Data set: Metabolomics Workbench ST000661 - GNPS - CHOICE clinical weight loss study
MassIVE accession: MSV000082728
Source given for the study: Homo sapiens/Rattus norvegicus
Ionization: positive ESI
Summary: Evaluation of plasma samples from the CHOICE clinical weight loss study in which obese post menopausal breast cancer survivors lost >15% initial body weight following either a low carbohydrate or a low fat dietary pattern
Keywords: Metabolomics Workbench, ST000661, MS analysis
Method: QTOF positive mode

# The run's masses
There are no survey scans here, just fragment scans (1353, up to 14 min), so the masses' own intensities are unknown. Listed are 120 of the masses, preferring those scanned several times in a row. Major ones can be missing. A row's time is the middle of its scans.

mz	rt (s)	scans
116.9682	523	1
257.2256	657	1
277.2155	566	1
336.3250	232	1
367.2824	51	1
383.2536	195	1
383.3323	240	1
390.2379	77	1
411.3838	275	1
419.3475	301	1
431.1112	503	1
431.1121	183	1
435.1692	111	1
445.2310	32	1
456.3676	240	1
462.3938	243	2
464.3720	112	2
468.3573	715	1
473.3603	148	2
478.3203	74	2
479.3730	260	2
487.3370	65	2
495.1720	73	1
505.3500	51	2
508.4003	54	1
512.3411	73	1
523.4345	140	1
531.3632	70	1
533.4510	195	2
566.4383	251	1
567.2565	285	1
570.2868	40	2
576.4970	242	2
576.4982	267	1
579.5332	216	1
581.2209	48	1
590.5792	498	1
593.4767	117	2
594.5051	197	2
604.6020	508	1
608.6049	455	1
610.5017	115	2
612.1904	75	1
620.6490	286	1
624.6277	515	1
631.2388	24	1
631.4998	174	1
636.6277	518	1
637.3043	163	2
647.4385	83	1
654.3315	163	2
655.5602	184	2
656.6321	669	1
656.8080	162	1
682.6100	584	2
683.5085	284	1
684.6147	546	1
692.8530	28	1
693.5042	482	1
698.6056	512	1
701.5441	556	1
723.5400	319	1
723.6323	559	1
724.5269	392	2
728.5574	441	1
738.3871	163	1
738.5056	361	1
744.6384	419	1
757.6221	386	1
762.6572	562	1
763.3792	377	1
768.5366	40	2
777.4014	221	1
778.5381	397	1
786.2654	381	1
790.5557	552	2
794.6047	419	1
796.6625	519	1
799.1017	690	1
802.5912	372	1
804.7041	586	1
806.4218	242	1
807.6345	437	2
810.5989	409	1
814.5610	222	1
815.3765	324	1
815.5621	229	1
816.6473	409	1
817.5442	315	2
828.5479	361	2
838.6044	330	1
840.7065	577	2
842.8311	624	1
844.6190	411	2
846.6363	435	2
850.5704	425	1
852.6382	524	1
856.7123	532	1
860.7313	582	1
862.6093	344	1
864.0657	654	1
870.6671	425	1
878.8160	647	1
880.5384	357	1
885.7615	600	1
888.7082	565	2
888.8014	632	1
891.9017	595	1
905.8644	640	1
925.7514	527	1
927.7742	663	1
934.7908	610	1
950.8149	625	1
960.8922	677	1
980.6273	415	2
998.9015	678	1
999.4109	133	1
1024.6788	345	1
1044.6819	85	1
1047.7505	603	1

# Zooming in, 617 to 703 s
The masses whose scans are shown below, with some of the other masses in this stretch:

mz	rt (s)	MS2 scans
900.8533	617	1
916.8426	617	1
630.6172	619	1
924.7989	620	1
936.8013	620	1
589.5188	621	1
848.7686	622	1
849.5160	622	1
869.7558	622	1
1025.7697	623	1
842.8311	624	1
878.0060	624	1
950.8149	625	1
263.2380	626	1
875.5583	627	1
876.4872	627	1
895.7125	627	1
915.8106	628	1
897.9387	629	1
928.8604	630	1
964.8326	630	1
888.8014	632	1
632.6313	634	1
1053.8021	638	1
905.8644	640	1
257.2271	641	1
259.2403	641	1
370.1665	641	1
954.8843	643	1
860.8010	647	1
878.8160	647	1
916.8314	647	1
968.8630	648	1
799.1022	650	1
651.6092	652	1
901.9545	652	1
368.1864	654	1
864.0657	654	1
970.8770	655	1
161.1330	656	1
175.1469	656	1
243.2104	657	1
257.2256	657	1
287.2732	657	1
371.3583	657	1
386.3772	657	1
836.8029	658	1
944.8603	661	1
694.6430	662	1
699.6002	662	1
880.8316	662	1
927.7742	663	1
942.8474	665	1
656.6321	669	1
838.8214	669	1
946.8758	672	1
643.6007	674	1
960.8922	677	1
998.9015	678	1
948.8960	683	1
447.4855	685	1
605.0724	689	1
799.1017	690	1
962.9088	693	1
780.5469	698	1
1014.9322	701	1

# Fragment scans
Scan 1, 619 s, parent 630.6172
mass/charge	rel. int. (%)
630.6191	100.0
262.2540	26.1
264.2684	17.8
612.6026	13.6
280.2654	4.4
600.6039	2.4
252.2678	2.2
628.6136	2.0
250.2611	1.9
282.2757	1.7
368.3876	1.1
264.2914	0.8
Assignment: Level 3: Cer 42:2;O2 | C42H81NO3 | [M+H-H2O]+.
Peak formulas, by exact mass:
  252.2678 C17H34N+
  262.2540 C18H32N+
  264.2684 C18H34N+
  368.3876 C24H50NO+
  630.6191 precursor

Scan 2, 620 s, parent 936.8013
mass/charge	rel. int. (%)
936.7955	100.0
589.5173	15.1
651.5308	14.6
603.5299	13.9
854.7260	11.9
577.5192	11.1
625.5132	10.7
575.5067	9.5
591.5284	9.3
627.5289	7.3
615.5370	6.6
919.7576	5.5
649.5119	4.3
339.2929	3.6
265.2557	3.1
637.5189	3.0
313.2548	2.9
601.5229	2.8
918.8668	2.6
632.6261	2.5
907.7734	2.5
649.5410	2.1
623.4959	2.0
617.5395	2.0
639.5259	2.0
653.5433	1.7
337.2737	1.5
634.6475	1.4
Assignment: The ion is best explained as C60H106NO6+.
Peak formulas, by exact mass:
  337.2737 C21H37O3+
  339.2929 C24H37N+•
  577.5192 C37H69O4+
  589.5173 C38H69O4+
  601.5229 C42H67NO+•
  615.5370 C40H71O4+
  632.6261 C46H80+•
  634.6475 C42H84NO2+
  637.5189 C42H69O4+
  639.5259 C41H69NO4+•
  649.5410 C40H73O6+
  854.7260 C54H96NO6+
  907.7734 C59H103O6+
  936.7955 precursor

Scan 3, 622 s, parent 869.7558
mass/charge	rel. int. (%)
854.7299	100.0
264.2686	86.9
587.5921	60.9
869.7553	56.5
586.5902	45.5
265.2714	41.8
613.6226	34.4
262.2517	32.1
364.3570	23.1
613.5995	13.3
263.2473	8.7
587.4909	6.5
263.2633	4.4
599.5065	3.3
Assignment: Best ion formula, uncertain: C56H101O6+. Another ion of the same compound would help confirm this.

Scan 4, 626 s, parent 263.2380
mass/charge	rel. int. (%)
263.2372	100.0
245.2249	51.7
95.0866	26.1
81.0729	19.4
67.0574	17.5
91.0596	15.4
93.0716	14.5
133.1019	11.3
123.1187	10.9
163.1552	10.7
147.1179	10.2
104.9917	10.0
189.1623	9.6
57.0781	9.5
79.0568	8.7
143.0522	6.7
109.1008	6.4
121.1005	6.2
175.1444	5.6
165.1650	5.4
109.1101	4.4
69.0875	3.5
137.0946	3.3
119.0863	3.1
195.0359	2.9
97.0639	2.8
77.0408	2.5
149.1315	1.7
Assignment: Low-mass fragments fit 133.1019 C10H13+, 119.0863 C9H11+, 109.1008 C8H13+.

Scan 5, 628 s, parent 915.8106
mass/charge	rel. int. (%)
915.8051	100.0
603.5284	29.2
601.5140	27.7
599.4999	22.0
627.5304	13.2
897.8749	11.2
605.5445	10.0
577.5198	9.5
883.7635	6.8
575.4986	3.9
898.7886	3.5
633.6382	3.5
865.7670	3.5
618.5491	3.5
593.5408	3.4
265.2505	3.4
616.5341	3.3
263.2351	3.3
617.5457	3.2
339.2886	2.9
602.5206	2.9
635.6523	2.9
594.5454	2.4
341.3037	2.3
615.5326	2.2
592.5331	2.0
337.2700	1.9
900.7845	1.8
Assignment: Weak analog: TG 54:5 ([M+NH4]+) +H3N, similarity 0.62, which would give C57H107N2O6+. Losses from the precursor: NH3 to 898.7886.

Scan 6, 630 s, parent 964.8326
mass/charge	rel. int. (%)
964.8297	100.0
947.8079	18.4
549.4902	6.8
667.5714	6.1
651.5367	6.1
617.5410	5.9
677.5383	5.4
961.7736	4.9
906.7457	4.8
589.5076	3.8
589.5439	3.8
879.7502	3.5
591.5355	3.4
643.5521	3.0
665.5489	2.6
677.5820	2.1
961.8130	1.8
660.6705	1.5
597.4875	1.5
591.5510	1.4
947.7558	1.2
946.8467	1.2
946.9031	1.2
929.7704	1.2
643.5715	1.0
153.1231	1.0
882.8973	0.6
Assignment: Best ion formula, uncertain: C62H110NO6+. (p = 0.84).
Peak formulas, by exact mass:
  549.4902 C35H65O4+
  589.5076 C37H67NO4+•
  589.5439 C38H71NO3+•
  591.5355 C38H71O4+
  591.5510 C42H71O+
  597.4875 C39H65O4+
  617.5410 C39H71NO4+•
  643.5521 C41H73NO4+•
  651.5367 C43H71O4+
  665.5489 C44H73O4+
  677.5383 C44H71NO4+•
  947.8079 C62H107O6+
  964.8297 precursor

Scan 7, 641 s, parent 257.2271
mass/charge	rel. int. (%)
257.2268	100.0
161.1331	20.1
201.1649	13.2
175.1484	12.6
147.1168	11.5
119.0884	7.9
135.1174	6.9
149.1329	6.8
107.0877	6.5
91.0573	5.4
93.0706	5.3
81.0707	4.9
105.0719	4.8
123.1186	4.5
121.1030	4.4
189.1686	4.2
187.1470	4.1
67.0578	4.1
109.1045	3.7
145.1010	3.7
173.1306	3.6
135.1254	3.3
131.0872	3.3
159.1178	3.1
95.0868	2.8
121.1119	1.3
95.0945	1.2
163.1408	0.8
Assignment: Composition C19H29+; not identified further. (p = 1.00).
Peak formulas, by exact mass:
  81.0707 C6H9+
  93.0706 C7H9+
  135.1174 C10H15+
  145.1010 C11H13+
  147.1168 C11H15+
  149.1329 C11H17+
  159.1178 C12H15+
  161.1331 C12H17+
  175.1484 C13H19+
  201.1649 C15H21+
  257.2268 precursor

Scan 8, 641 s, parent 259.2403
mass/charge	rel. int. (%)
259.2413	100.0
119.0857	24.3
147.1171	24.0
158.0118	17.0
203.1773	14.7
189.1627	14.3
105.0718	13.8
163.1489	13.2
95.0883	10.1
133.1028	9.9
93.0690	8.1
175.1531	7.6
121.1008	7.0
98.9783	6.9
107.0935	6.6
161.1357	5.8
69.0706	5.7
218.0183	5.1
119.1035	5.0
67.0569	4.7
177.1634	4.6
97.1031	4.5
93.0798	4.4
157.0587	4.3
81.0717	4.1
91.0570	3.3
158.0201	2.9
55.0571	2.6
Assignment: Best ion formula, uncertain: C19H31+. This scan alone may not settle the call.

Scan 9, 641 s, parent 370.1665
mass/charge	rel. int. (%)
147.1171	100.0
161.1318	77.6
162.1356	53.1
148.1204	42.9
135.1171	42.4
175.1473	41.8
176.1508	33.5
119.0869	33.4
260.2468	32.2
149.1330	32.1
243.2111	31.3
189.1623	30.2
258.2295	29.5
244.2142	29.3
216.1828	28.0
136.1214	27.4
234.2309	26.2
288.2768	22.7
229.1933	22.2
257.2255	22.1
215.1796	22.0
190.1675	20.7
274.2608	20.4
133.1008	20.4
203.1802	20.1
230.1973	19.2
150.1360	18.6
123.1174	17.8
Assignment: Low-mass fragments fit 149.1330 C11H17+, 147.1171 C11H15+, 135.1171 C10H15+, 133.1008 C10H13+, 123.1174 C9H15+.

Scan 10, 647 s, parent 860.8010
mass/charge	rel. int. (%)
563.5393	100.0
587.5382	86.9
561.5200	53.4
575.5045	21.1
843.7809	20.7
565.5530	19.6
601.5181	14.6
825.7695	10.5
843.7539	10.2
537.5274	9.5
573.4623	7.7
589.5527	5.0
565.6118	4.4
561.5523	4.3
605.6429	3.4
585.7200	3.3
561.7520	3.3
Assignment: Best ion formula, uncertain: C55H106NO5+.
Peak formulas, by exact mass:
  563.5393 C37H71O3+
  575.5045 C37H67O4+
  587.5382 C39H71O3+
  825.7695 C55H101O4+
  843.7809 C55H103O5+

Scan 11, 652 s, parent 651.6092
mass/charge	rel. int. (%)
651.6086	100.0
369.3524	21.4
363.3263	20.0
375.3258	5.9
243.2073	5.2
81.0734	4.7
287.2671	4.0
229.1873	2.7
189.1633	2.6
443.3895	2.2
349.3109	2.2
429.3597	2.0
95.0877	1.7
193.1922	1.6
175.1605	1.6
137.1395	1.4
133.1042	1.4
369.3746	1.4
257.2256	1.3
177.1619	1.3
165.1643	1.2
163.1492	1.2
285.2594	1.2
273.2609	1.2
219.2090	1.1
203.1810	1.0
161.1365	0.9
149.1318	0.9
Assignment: A weak lead: CE 18:1, C45H78O2, [M+H]+. (p = 0.58).
Peak formulas, by exact mass:
  149.1318 C11H17+
  163.1492 C12H19+
  165.1643 C12H21+
  189.1633 C14H21+
  257.2256 C19H29+
  285.2594 C21H33+
  349.3109 C23H41O2+
  363.3263 C24H43O2+
  369.3524 C27H45+
  369.3746 C24H49O2+
  375.3258 C25H43O2+
  443.3895 C30H51O2+
  651.6086 precursor

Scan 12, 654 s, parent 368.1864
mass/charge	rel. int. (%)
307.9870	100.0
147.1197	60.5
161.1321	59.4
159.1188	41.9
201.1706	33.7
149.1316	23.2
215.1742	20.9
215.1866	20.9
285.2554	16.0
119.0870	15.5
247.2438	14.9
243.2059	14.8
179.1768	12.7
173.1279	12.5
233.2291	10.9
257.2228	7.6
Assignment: Best ion formula, uncertain: C22H26NO4+. This scan alone may not settle the call. Much of the strong signal is not assigned to this ion.

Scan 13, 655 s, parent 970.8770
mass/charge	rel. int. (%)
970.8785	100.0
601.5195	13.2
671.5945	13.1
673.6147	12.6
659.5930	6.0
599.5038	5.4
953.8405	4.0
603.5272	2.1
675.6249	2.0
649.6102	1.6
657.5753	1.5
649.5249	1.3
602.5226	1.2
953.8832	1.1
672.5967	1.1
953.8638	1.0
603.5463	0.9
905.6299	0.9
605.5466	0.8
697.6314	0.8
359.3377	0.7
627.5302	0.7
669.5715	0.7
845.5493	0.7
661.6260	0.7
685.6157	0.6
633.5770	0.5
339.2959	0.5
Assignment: Composition C62H116NO6+; not identified further. (p = 0.96). Class: Glycerolipids. This scan alone may not settle the call.
Peak formulas, by exact mass:
  599.5038 C39H67O4+
  601.5195 C39H69O4+
  673.6147 C44H81O4+
  685.6157 C45H81O4+
  697.6314 C43H85O6+
  970.8785 precursor

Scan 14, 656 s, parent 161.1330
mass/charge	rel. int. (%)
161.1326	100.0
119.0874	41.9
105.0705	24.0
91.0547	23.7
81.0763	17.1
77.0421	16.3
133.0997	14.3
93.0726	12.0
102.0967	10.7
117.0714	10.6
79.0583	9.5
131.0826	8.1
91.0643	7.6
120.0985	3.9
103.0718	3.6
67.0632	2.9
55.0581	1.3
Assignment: Composition C12H17+; not identified further. This scan alone may not settle the call.

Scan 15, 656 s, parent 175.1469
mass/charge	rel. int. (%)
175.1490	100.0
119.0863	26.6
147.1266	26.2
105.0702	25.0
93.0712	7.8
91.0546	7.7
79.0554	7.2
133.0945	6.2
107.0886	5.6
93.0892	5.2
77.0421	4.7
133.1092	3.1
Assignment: Composition C13H19+; not identified further. This scan alone may not settle the call.

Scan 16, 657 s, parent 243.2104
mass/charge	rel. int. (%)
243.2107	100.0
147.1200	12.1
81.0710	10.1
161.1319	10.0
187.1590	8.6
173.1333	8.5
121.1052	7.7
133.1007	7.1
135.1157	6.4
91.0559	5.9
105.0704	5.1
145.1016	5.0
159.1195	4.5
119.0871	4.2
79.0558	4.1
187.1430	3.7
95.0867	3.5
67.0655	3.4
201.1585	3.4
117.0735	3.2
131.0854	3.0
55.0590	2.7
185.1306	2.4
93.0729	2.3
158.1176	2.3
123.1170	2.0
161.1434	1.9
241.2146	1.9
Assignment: Best ion formula, uncertain: C18H27+.

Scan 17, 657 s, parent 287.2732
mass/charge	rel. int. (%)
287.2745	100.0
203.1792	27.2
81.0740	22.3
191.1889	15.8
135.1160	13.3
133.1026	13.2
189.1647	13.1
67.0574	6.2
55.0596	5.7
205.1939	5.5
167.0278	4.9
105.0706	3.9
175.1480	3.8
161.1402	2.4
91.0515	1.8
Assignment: Best ion formula, uncertain: C21H35+.

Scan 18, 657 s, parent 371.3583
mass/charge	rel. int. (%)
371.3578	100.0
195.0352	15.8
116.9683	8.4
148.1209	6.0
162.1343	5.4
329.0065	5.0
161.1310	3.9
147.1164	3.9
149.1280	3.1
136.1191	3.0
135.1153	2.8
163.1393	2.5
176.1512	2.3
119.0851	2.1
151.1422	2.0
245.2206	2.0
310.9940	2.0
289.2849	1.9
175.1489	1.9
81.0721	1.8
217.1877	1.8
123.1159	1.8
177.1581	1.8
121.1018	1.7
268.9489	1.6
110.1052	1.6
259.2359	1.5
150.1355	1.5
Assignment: Low-mass fragments fit 149.1280 C6H17N2O2+, 147.1164 C11H15+, 121.1018 C9H13+, 119.0851 C9H11+.

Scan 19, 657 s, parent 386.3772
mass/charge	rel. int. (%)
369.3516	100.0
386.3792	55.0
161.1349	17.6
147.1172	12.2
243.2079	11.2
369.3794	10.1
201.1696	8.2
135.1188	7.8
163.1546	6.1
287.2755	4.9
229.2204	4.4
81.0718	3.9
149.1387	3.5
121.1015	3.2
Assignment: Best ion formula, uncertain: C27H48N+. Another ion of the same compound would help confirm this. (p = 0.87).
Peak formulas, by exact mass:
  147.1172 C11H15+
  369.3516 C27H45+
  386.3792 precursor

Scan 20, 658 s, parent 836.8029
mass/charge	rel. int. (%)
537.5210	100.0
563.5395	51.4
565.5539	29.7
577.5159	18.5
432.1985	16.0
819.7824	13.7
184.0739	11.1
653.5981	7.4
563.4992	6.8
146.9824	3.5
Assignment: Best ion formula, uncertain: C53H106NO5+. This scan alone may not settle the call.

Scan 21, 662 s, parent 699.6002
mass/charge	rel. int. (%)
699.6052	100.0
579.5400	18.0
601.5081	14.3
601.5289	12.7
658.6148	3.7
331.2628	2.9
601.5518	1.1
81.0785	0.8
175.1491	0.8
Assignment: Likely inorganic or metal-containing ion. This scan alone may not settle the call. (p = 0.78)

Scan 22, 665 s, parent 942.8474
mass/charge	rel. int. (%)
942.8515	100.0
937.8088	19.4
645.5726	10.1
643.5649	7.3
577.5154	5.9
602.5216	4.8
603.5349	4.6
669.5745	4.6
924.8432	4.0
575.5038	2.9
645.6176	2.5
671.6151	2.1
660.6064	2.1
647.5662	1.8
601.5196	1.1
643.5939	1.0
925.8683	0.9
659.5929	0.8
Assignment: Composition C60H112NO6+; not identified further.

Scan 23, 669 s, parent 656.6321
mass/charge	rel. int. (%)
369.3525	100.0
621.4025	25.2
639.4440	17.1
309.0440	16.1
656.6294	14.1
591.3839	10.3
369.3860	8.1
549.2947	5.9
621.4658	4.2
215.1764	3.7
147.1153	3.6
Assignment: Lipid: CE 17:0 (C44H78O2, [M+NH4]+).
Peak formulas, by exact mass:
  369.3525 C27H45+
  656.6294 precursor

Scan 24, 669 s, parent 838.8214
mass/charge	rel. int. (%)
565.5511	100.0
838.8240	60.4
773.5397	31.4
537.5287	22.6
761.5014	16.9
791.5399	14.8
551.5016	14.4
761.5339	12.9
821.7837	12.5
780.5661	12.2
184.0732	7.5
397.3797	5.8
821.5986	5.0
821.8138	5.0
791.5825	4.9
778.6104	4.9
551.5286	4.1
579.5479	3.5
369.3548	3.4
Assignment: Best ion formula, uncertain: C53H108NO5+. This scan alone may not settle the call.

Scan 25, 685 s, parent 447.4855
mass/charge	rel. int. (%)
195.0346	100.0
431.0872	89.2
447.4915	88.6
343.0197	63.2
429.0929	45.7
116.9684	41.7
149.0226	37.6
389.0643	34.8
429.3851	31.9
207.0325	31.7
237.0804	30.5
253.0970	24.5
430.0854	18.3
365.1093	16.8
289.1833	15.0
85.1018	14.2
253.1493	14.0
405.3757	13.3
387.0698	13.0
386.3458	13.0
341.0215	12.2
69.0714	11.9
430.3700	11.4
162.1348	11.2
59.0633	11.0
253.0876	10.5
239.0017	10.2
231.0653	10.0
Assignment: Low-mass fragments fit 85.1018 C6H13+.

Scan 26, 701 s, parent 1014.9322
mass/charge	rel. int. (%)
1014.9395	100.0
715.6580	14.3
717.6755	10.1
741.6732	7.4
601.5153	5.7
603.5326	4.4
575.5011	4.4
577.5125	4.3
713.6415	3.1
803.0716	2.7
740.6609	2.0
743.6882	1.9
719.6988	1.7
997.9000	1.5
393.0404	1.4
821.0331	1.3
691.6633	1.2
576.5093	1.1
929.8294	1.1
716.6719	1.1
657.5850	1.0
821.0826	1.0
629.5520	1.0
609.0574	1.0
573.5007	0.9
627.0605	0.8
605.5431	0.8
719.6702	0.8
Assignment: Best ion formula, uncertain: C65H122NO6+.

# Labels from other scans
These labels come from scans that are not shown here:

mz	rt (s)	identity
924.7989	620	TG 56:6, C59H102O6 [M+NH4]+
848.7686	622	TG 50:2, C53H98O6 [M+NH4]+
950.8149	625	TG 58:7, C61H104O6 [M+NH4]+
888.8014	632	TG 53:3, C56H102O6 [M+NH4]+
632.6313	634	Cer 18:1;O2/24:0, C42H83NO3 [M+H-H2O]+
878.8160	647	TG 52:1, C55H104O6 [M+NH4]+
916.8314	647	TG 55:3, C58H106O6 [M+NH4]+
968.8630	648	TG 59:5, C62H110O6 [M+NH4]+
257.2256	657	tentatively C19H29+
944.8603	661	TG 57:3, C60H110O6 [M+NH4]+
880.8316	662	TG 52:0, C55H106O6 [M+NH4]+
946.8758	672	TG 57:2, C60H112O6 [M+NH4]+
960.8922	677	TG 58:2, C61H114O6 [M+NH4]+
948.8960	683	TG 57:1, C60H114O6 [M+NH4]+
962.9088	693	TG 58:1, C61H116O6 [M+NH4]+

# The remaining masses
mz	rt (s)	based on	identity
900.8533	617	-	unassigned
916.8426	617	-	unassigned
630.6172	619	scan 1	Cer 42:2;O2, C42H81NO3 [M+H-H2O]+
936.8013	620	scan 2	C60H106NO6+
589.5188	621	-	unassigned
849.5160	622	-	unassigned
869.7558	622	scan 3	tentatively C56H101O6+
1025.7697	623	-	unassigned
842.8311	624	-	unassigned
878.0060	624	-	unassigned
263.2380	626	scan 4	unassigned
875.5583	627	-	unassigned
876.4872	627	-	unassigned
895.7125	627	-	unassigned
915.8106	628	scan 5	unassigned
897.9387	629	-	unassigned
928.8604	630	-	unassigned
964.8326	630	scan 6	tentatively C62H110NO6+
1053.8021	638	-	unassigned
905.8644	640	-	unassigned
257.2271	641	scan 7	C19H29+
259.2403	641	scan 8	tentatively C19H31+
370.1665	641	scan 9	unassigned
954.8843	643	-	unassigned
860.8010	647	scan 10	tentatively C55H106NO5+
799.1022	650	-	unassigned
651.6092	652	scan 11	tentatively CE 18:1, C45H78O2 [M+H]+
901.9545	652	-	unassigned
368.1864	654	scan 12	tentatively C22H26NO4+ (the spectrum may be mixed)
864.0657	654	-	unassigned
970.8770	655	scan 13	probably C62H116NO6+
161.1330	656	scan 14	probably C12H17+
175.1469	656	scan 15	probably C13H19+
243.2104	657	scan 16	tentatively C18H27+
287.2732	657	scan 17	tentatively C21H35+
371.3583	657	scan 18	unassigned
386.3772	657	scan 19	tentatively C27H48N+
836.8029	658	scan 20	tentatively C53H106NO5+
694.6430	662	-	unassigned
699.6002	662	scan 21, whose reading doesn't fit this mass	unassigned
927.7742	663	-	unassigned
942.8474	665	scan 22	probably C60H112NO6+
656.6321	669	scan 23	CE 17:0, C44H78O2 [M+NH4]+
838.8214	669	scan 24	tentatively C53H108NO5+
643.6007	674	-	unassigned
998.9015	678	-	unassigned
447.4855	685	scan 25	unassigned
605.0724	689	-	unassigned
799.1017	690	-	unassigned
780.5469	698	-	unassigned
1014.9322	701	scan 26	perhaps an isotope peak of C65H122NO6+